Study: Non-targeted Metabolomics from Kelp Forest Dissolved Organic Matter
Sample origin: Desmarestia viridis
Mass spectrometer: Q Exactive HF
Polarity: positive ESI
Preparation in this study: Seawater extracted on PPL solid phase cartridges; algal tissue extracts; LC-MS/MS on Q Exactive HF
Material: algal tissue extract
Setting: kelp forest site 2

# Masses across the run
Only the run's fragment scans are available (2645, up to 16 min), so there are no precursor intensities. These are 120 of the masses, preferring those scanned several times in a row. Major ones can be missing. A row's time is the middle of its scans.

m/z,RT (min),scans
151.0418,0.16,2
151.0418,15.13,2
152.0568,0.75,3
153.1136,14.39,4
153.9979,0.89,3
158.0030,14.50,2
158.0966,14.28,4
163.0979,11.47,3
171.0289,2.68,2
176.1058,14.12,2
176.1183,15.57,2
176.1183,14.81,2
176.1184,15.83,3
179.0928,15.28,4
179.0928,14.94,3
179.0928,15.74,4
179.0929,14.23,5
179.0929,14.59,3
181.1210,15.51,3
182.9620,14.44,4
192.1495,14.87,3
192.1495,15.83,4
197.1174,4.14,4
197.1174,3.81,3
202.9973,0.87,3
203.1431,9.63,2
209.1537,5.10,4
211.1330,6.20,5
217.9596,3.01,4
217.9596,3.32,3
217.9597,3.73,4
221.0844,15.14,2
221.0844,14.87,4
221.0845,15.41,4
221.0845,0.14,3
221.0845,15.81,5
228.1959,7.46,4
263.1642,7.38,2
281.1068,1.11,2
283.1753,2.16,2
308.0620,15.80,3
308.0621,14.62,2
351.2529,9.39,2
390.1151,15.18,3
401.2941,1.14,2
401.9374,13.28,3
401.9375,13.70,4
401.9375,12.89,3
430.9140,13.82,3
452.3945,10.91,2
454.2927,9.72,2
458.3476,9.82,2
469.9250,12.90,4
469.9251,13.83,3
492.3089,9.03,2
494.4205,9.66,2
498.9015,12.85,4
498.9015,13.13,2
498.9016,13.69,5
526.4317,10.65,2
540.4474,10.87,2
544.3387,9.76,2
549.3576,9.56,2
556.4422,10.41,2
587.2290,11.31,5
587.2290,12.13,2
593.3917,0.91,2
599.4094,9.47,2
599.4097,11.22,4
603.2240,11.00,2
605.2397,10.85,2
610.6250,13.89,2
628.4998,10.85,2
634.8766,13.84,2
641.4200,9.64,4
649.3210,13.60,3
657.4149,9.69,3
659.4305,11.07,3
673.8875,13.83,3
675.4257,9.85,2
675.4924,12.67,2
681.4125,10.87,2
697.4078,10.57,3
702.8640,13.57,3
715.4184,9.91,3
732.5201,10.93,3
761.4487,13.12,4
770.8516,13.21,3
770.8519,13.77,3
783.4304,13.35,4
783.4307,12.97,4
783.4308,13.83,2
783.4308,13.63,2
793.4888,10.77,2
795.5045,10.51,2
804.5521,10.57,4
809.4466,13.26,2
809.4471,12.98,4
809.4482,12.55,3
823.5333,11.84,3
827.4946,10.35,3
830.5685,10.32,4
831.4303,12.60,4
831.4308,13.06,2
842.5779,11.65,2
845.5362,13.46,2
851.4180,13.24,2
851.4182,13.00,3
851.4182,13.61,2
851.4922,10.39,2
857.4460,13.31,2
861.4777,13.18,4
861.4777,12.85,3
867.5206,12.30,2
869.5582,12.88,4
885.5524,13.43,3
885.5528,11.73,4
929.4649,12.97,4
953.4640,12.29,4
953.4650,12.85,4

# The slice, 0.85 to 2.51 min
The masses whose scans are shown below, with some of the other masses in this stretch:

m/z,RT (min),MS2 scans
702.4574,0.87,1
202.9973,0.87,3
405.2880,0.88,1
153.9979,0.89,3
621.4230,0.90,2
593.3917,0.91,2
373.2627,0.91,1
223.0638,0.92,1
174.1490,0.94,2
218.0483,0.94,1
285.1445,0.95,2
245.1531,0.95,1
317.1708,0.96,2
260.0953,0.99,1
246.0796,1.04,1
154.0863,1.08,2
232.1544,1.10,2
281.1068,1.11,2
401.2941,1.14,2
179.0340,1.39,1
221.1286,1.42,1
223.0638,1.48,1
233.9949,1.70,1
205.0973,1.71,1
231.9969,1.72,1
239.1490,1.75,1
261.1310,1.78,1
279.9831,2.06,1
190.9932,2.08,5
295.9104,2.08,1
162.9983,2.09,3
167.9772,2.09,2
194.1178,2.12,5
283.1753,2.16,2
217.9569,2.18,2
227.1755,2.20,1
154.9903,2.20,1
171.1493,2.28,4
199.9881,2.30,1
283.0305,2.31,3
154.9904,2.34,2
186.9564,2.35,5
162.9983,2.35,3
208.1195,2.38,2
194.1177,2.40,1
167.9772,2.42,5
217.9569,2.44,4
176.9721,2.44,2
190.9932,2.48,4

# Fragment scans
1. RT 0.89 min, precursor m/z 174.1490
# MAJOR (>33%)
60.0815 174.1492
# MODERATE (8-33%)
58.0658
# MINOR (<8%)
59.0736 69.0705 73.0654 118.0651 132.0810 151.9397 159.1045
Composition C9H20NO2+; not identified further. Likely class: Carboxylic acids and derivatives.
Peaks: 58.0658 = C3H8N+; 60.0815 = C3H10N+; 69.0705 = C5H9+; 73.0654 = C4H9O+; 174.1492 = C9H20NO2+ (precursor)
Possible structures for C9H19NO2 [M+H]+ (probability): 3-methyl-2-(trimethylammonio)pentanoate, CCC(C)C(C(=O)[O-])[N+](C)(C)C: 0.10; [(1S)-1-carboxy-3-methylbutyl]-trimethylazanium, CC(C)CC(C(=O)[O-])[N+](C)(C)C: 0.03; other: 0.87

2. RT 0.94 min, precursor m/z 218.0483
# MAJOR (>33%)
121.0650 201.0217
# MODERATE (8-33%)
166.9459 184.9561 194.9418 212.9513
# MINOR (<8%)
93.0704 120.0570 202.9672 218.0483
Composition C8H12NO4S+; not identified further.
Peaks: 121.0650 = C8H9O+ (loss of H3NO3S); 201.0217 = C8H9O4S+ (loss of NH3); 218.0483 = C8H12NO4S+ (precursor)

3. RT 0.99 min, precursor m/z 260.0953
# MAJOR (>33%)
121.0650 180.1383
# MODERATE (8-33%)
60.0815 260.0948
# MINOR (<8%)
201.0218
Likely formula C11H17NO4S ([M+H]+, ion C11H18NO4S+).
Peaks: 60.0815 = C3H10N+; 121.0650 = C8H9O+; 180.1383 = C11H18NO+ (loss of SO3); 260.0948 = C11H18NO4S+ (precursor)

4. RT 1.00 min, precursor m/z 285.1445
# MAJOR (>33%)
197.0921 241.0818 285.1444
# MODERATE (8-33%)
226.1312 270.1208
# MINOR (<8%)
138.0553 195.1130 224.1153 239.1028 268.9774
C13H20N2O5, seen as [M+H]+; assigned to Palythene, CC=CNC1=C(OC)C(=NCC(=O)O)CC(O)(CO)C1.
Peaks: 195.1130 = C10H15N2O2+ (loss of C3H6O3); 197.0921 = C9H13N2O3+ (loss of C4H8O2); 226.1312 = C11H18N2O3+•; 239.1028 = C11H15N2O4+ (loss of C2H6O); 241.0818 = C10H13N2O5+ (loss of C3H8); 285.1444 = C13H21N2O5+ (precursor)
Possible structures for C13H20N2O5 [M+H]+ (probability): Palythene, CC=CNC1=C(OC)C(=NCC(=O)O)CC(O)(CO)C1: 0.98; other: 0.02

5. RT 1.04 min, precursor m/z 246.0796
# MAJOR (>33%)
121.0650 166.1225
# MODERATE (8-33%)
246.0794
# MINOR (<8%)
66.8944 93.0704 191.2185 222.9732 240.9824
Likely formula C10H15NO4S ([M+H]+, ion C10H16NO4S+).
Peaks: 121.0650 = C8H9O+; 166.1225 = C10H16NO+ (loss of SO3); 246.0794 = C10H16NO4S+ (precursor)

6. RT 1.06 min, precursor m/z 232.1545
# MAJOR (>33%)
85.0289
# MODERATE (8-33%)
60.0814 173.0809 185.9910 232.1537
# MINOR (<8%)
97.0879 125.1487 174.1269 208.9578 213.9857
Fragments are those of a acylcarnitine. Mass fits CAR 4:0, C11H21NO4, as [M+H]+. Branching and the place of the chain on the backbone are not determined.
Peaks: 60.0814 = C3H10N+; 85.0289 = C4H5O2+; 173.0809 = C8H13O4+ (loss of C3H9N); 232.1537 = C11H22NO4+ (precursor)

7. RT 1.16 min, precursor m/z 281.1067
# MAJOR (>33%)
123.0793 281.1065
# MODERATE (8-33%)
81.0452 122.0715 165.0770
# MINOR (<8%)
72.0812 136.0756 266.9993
[M+H]+ of C12H16N4O2S; best candidate, uncertain: Cc1ncc(Cn2c(C)c(CCO)sc2=O)c(N)n1.
Peaks: 81.0452 = C4H5N2+; 122.0715 = C6H8N3+; 123.0793 = C6H9N3+•; 165.0770 = C7H9N4O+; 281.1065 = C12H17N4O2S+ (precursor)
Possible structures for C12H16N4O2S [M+H]+ (probability): Cc1ncc(Cn2c(C)c(CCO)sc2=O)c(N)n1: 0.66; other: 0.34

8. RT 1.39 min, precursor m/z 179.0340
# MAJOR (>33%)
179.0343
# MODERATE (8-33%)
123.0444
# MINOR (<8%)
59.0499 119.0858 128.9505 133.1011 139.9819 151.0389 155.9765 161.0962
Likely formula C9H6O4 ([M+H]+, ion C9H7O4+).

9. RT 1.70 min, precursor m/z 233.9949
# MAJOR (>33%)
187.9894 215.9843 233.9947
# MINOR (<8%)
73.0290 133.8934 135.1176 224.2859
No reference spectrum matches. No formula scored well. Neutral losses: H2O to 215.9843, CH2O2 to 187.9894.

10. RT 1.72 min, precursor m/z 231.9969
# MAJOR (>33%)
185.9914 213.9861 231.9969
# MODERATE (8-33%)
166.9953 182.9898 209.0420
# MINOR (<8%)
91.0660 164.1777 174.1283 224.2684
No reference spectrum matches. Formula candidates: C8H11BrNO2+, score 0.80. Top candidate: [M+H]+ of C8H10BrNO2. If C8H11BrNO2+: assigned product ions: 213.9861 C8H9BrNO+, 185.9914 C7H9BrN+. Neutral losses: H2O to 213.9861, CH2O2 to 185.9914.

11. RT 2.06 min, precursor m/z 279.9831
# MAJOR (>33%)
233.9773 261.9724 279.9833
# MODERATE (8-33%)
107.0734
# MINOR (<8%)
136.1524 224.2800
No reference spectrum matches. No formula scored well. Neutral losses: H2O to 261.9724, CH2O2 to 233.9773.

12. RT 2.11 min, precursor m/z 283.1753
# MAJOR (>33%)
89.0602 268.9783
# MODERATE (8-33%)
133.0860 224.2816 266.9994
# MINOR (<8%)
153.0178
Likely Hexaethylene glycol, OCCOCCOCCOCCOCCOCCO (C12H26O7, [M+H]+).
Peaks: 89.0602 = C4H9O2+; 133.0860 = C6H13O3+
Possible structures for C12H26O7 [M+H]+ (probability): Hexaethylene glycol, OCCOCCOCCOCCOCCOCCO: 0.87; other: 0.13

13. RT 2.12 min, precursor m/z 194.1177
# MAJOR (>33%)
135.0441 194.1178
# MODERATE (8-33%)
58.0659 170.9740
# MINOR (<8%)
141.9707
[M]+ of C11H16NO2; best candidate, uncertain: (4-carboxyphenyl)methyl-trimethylazanium, C[N+](C)(C)Cc1ccc(C(=O)O)cc1.
Peaks: 58.0659 = C3H8N+; 135.0441 = C8H7O2+ (loss of C3H9N); 194.1178 = C11H16NO2+ (precursor)
Possible structures for C11H16NO2 [M]+ (probability): (4-carboxyphenyl)methyl-trimethylazanium, C[N+](C)(C)Cc1ccc(C(=O)O)cc1: 0.57; (3-carboxyphenyl)methyl-trimethylazanium, C[N+](C)(C)Cc1cccc(C(=O)O)c1: 0.06; other: 0.37

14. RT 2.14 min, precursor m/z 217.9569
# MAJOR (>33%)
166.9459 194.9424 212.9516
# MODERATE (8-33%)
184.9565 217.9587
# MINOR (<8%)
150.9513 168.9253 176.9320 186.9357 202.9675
Reads as inorganic or metal-containing ion.

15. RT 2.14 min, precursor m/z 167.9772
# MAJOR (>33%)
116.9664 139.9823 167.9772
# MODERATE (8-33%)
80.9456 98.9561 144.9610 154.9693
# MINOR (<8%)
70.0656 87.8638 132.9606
Reads as inorganic or metal-containing ion.

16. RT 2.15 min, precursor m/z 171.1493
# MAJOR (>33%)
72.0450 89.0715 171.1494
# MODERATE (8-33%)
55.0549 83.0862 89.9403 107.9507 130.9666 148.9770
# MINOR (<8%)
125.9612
Likely formula C9H18N2O ([M+H]+, ion C9H19N2O+).
Peaks: 55.0549 = C4H7+; 72.0450 = C3H6NO+ (loss of C6H13N); 83.0862 = C6H11+ (loss of C3H8N2O); 89.0715 = C3H9N2O+ (loss of C6H10); 171.1494 = C9H19N2O+ (precursor)
Possible structures for C9H18N2O [M+H]+ (probability): 3-Cyclohexyl-1,1-dimethylurea, CN(C)C(=O)NC1CCCCC1: 0.38; other: 0.62

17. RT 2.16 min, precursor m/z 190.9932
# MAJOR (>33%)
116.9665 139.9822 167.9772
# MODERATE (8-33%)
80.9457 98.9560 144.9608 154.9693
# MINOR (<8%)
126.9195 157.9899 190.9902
Reads as inorganic or metal-containing ion.

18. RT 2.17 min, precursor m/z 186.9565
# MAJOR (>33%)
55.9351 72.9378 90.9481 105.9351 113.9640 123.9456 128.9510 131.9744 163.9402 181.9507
Reads as inorganic or metal-containing ion.

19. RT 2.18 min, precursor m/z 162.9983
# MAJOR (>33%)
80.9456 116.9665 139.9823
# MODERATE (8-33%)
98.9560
Reads as inorganic or metal-containing ion.

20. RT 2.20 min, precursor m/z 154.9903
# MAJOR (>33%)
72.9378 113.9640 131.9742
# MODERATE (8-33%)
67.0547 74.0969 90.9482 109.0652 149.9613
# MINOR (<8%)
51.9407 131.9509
Reads as inorganic or metal-containing ion.

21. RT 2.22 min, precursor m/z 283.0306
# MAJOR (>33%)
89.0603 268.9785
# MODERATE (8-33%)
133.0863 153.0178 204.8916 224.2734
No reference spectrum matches. No formula scored well.

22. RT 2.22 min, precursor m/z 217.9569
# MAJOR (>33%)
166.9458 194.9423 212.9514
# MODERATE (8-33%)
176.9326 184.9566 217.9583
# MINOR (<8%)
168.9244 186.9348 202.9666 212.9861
Reads as inorganic or metal-containing ion.

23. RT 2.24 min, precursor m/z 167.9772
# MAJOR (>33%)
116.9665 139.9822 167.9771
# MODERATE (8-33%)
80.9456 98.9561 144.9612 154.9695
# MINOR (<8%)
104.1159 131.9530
Reads as inorganic or metal-containing ion.

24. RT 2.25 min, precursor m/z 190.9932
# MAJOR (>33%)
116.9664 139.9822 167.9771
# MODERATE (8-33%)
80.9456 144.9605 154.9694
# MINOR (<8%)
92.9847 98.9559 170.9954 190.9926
Reads as inorganic or metal-containing ion.

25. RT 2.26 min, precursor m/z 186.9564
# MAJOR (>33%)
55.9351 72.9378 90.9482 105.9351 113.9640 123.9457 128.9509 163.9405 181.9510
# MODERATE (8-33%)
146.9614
Reads as inorganic or metal-containing ion.

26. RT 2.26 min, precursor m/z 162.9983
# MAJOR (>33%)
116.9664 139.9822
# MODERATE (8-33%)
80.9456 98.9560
Reads as inorganic or metal-containing ion.

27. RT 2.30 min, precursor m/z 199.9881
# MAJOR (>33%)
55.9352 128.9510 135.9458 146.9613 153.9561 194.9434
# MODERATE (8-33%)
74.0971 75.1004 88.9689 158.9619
Reads as inorganic or metal-containing ion.

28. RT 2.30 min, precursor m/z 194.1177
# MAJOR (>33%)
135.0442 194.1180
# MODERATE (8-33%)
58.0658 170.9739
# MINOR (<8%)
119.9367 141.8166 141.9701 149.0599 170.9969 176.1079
[M]+ of C11H16NO2; best candidate, uncertain: (4-carboxyphenyl)methyl-trimethylazanium, C[N+](C)(C)Cc1ccc(C(=O)O)cc1.
Peaks: 58.0658 = C3H8N+; 135.0442 = C8H7O2+ (loss of C3H9N); 149.0599 = C9H9O2+ (loss of C2H7N); 176.1079 = C11H14NO+ (loss of H2O); 194.1180 = C11H16NO2+ (precursor)
Possible structures for C11H16NO2 [M]+ (probability): (4-carboxyphenyl)methyl-trimethylazanium, C[N+](C)(C)Cc1ccc(C(=O)O)cc1: 0.55; (3-carboxyphenyl)methyl-trimethylazanium, C[N+](C)(C)Cc1cccc(C(=O)O)c1: 0.06; other: 0.39

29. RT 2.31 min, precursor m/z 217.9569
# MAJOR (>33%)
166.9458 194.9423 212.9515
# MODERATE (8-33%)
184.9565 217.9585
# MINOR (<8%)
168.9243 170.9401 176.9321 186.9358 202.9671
Reads as inorganic or metal-containing ion.

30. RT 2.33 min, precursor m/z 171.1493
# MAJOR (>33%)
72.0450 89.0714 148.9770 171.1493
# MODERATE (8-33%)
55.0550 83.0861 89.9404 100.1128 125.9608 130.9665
Likely formula C9H18N2O ([M+H]+, ion C9H19N2O+).
Peaks: 55.0550 = C4H7+; 72.0450 = C3H6NO+ (loss of C6H13N); 83.0861 = C6H11+ (loss of C3H8N2O); 89.0714 = C3H9N2O+ (loss of C6H10); 100.1128 = C6H14N+ (loss of C3H5NO); 171.1493 = C9H19N2O+ (precursor)
Possible structures for C9H18N2O [M+H]+ (probability): 3-Cyclohexyl-1,1-dimethylurea, CN(C)C(=O)NC1CCCCC1: 0.38; other: 0.62

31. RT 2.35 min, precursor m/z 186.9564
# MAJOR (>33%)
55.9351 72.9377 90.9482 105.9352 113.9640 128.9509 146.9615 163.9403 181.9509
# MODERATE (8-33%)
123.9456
Reads as inorganic or metal-containing ion.

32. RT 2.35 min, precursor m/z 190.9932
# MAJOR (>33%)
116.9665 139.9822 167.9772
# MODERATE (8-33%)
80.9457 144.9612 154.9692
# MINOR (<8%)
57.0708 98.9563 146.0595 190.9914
Reads as inorganic or metal-containing ion.

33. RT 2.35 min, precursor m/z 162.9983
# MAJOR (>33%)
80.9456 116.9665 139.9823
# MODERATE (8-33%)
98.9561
Reads as inorganic or metal-containing ion.

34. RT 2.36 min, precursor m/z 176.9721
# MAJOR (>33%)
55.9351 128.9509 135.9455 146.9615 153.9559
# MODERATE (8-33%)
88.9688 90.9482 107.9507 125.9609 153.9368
Reads as inorganic or metal-containing ion.

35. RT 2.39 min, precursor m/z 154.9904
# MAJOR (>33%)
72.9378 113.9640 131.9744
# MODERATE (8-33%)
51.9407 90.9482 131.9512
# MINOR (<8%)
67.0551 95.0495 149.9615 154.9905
Reads as inorganic or metal-containing ion.

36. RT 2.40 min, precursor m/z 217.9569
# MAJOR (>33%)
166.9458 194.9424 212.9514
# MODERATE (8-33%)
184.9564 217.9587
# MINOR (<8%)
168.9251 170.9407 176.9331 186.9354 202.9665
Reads as inorganic or metal-containing ion.

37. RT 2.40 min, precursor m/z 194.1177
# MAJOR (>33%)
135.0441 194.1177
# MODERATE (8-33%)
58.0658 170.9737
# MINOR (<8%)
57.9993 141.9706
[M]+ of C11H16NO2; best candidate, uncertain: (4-carboxyphenyl)methyl-trimethylazanium, C[N+](C)(C)Cc1ccc(C(=O)O)cc1.
Peaks: 58.0658 = C3H8N+; 135.0441 = C8H7O2+ (loss of C3H9N); 194.1177 = C11H16NO2+ (precursor)
Possible structures for C11H16NO2 [M]+ (probability): (4-carboxyphenyl)methyl-trimethylazanium, C[N+](C)(C)Cc1ccc(C(=O)O)cc1: 0.57; (3-carboxyphenyl)methyl-trimethylazanium, C[N+](C)(C)Cc1cccc(C(=O)O)c1: 0.06; other: 0.37

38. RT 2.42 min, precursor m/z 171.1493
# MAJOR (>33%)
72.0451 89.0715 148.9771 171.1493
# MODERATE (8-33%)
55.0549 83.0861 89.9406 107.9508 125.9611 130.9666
Likely formula C9H18N2O ([M+H]+, ion C9H19N2O+).
Peaks: 55.0549 = C4H7+; 72.0451 = C3H6NO+ (loss of C6H13N); 83.0861 = C6H11+ (loss of C3H8N2O); 89.0715 = C3H9N2O+ (loss of C6H10); 171.1493 = C9H19N2O+ (precursor)
Possible structures for C9H18N2O [M+H]+ (probability): 3-Cyclohexyl-1,1-dimethylurea, CN(C)C(=O)NC1CCCCC1: 0.38; other: 0.62

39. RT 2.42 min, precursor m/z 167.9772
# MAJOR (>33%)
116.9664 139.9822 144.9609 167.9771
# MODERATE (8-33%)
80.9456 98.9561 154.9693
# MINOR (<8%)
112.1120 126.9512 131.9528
Reads as inorganic or metal-containing ion.

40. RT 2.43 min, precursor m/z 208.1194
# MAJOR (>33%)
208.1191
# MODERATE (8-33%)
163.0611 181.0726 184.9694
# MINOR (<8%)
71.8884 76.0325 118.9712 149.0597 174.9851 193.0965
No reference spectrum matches. No formula scored well. Neutral losses: C2H7N to 163.0611. Low-mass fragments fit 163.0611 C6H11O5+. Commonly read as 163.0611 (hexose oxonium), though other structures fit.

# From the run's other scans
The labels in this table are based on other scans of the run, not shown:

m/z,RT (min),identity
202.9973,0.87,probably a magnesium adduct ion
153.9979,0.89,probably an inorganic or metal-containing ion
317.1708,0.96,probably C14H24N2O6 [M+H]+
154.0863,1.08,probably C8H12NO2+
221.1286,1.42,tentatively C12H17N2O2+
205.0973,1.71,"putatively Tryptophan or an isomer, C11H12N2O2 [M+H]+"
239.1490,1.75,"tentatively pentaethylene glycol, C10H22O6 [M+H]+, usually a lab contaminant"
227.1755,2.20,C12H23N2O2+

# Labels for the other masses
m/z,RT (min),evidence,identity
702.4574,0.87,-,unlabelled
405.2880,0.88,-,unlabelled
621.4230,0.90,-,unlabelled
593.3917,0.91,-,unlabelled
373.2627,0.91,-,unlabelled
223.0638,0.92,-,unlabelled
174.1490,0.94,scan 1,C9H20NO2+
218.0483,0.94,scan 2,C8H12NO4S+
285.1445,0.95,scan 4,"Palythene, C13H20N2O5 [M+H]+"
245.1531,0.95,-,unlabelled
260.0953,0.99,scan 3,probably C11H17NO4S [M+H]+
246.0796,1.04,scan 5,probably C10H15NO4S [M+H]+
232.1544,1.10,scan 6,"CAR 4:0, C11H21NO4 [M+H]+"
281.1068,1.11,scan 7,"tentatively Cc1ncc(Cn2c(C)c(CCO)sc2=O)c(N)n1, C12H16N4O2S [M+H]+"
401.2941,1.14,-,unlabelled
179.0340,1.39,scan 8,probably C9H6O4 [M+H]+
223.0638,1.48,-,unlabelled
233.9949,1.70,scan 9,unlabelled
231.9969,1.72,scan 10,unlabelled
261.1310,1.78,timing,"probably [M+Na]+ of the molecule that gives 239.1490 (tentatively pentaethylene glycol), usually a lab contaminant"
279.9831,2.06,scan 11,unlabelled
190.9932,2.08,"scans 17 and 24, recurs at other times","probably an inorganic or metal-containing ion (perhaps background, or a peak's tail)"
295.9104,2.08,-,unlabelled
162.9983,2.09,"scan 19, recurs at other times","probably an inorganic or metal-containing ion (perhaps background, or a peak's tail)"
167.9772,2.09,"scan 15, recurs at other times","probably an inorganic or metal-containing ion (perhaps background, or a peak's tail)"
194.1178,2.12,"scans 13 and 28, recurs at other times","tentatively (4-carboxyphenyl)methyl-trimethylazanium, C11H16NO2 [M]+, usually a lab contaminant (perhaps background, or a peak's tail)"
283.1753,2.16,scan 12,"likely Hexaethylene glycol, C12H26O7 [M+H]+, usually a lab contaminant"
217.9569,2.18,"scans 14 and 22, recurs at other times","probably an inorganic or metal-containing ion (perhaps background, or a peak's tail)"
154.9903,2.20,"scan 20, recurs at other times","probably an inorganic or metal-containing ion (perhaps background, or a peak's tail)"
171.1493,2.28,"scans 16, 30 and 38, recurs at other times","probably C9H18N2O [M+H]+ (perhaps background, or a peak's tail)"
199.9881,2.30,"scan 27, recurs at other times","probably an inorganic or metal-containing ion (perhaps background, or a peak's tail)"
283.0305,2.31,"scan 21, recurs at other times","unlabelled (perhaps background, or a peak's tail)"
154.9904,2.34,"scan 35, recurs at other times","probably an inorganic or metal-containing ion (perhaps background, or a peak's tail)"
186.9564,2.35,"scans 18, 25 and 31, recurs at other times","probably an inorganic or metal-containing ion (perhaps background, or a peak's tail)"
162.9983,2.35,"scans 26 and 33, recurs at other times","probably an inorganic or metal-containing ion (perhaps background, or a peak's tail)"
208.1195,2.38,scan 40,unlabelled
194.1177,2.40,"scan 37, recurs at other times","tentatively (4-carboxyphenyl)methyl-trimethylazanium, C11H16NO2 [M]+, usually a lab contaminant (perhaps background, or a peak's tail)"
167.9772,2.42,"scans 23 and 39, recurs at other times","probably an inorganic or metal-containing ion (perhaps background, or a peak's tail)"
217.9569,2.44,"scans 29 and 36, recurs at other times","probably an inorganic or metal-containing ion (perhaps background, or a peak's tail)"
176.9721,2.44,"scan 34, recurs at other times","probably an inorganic or metal-containing ion (perhaps background, or a peak's tail)"
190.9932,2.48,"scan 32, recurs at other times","probably an inorganic or metal-containing ion (perhaps background, or a peak's tail)"

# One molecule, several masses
- At 1.75 min, 2 masses probably come from one molecule, tentatively pentaethylene glycol (C10H22O6), usually a lab contaminant: 239.1490 [M+H]+ and 261.1310 [M+Na]+.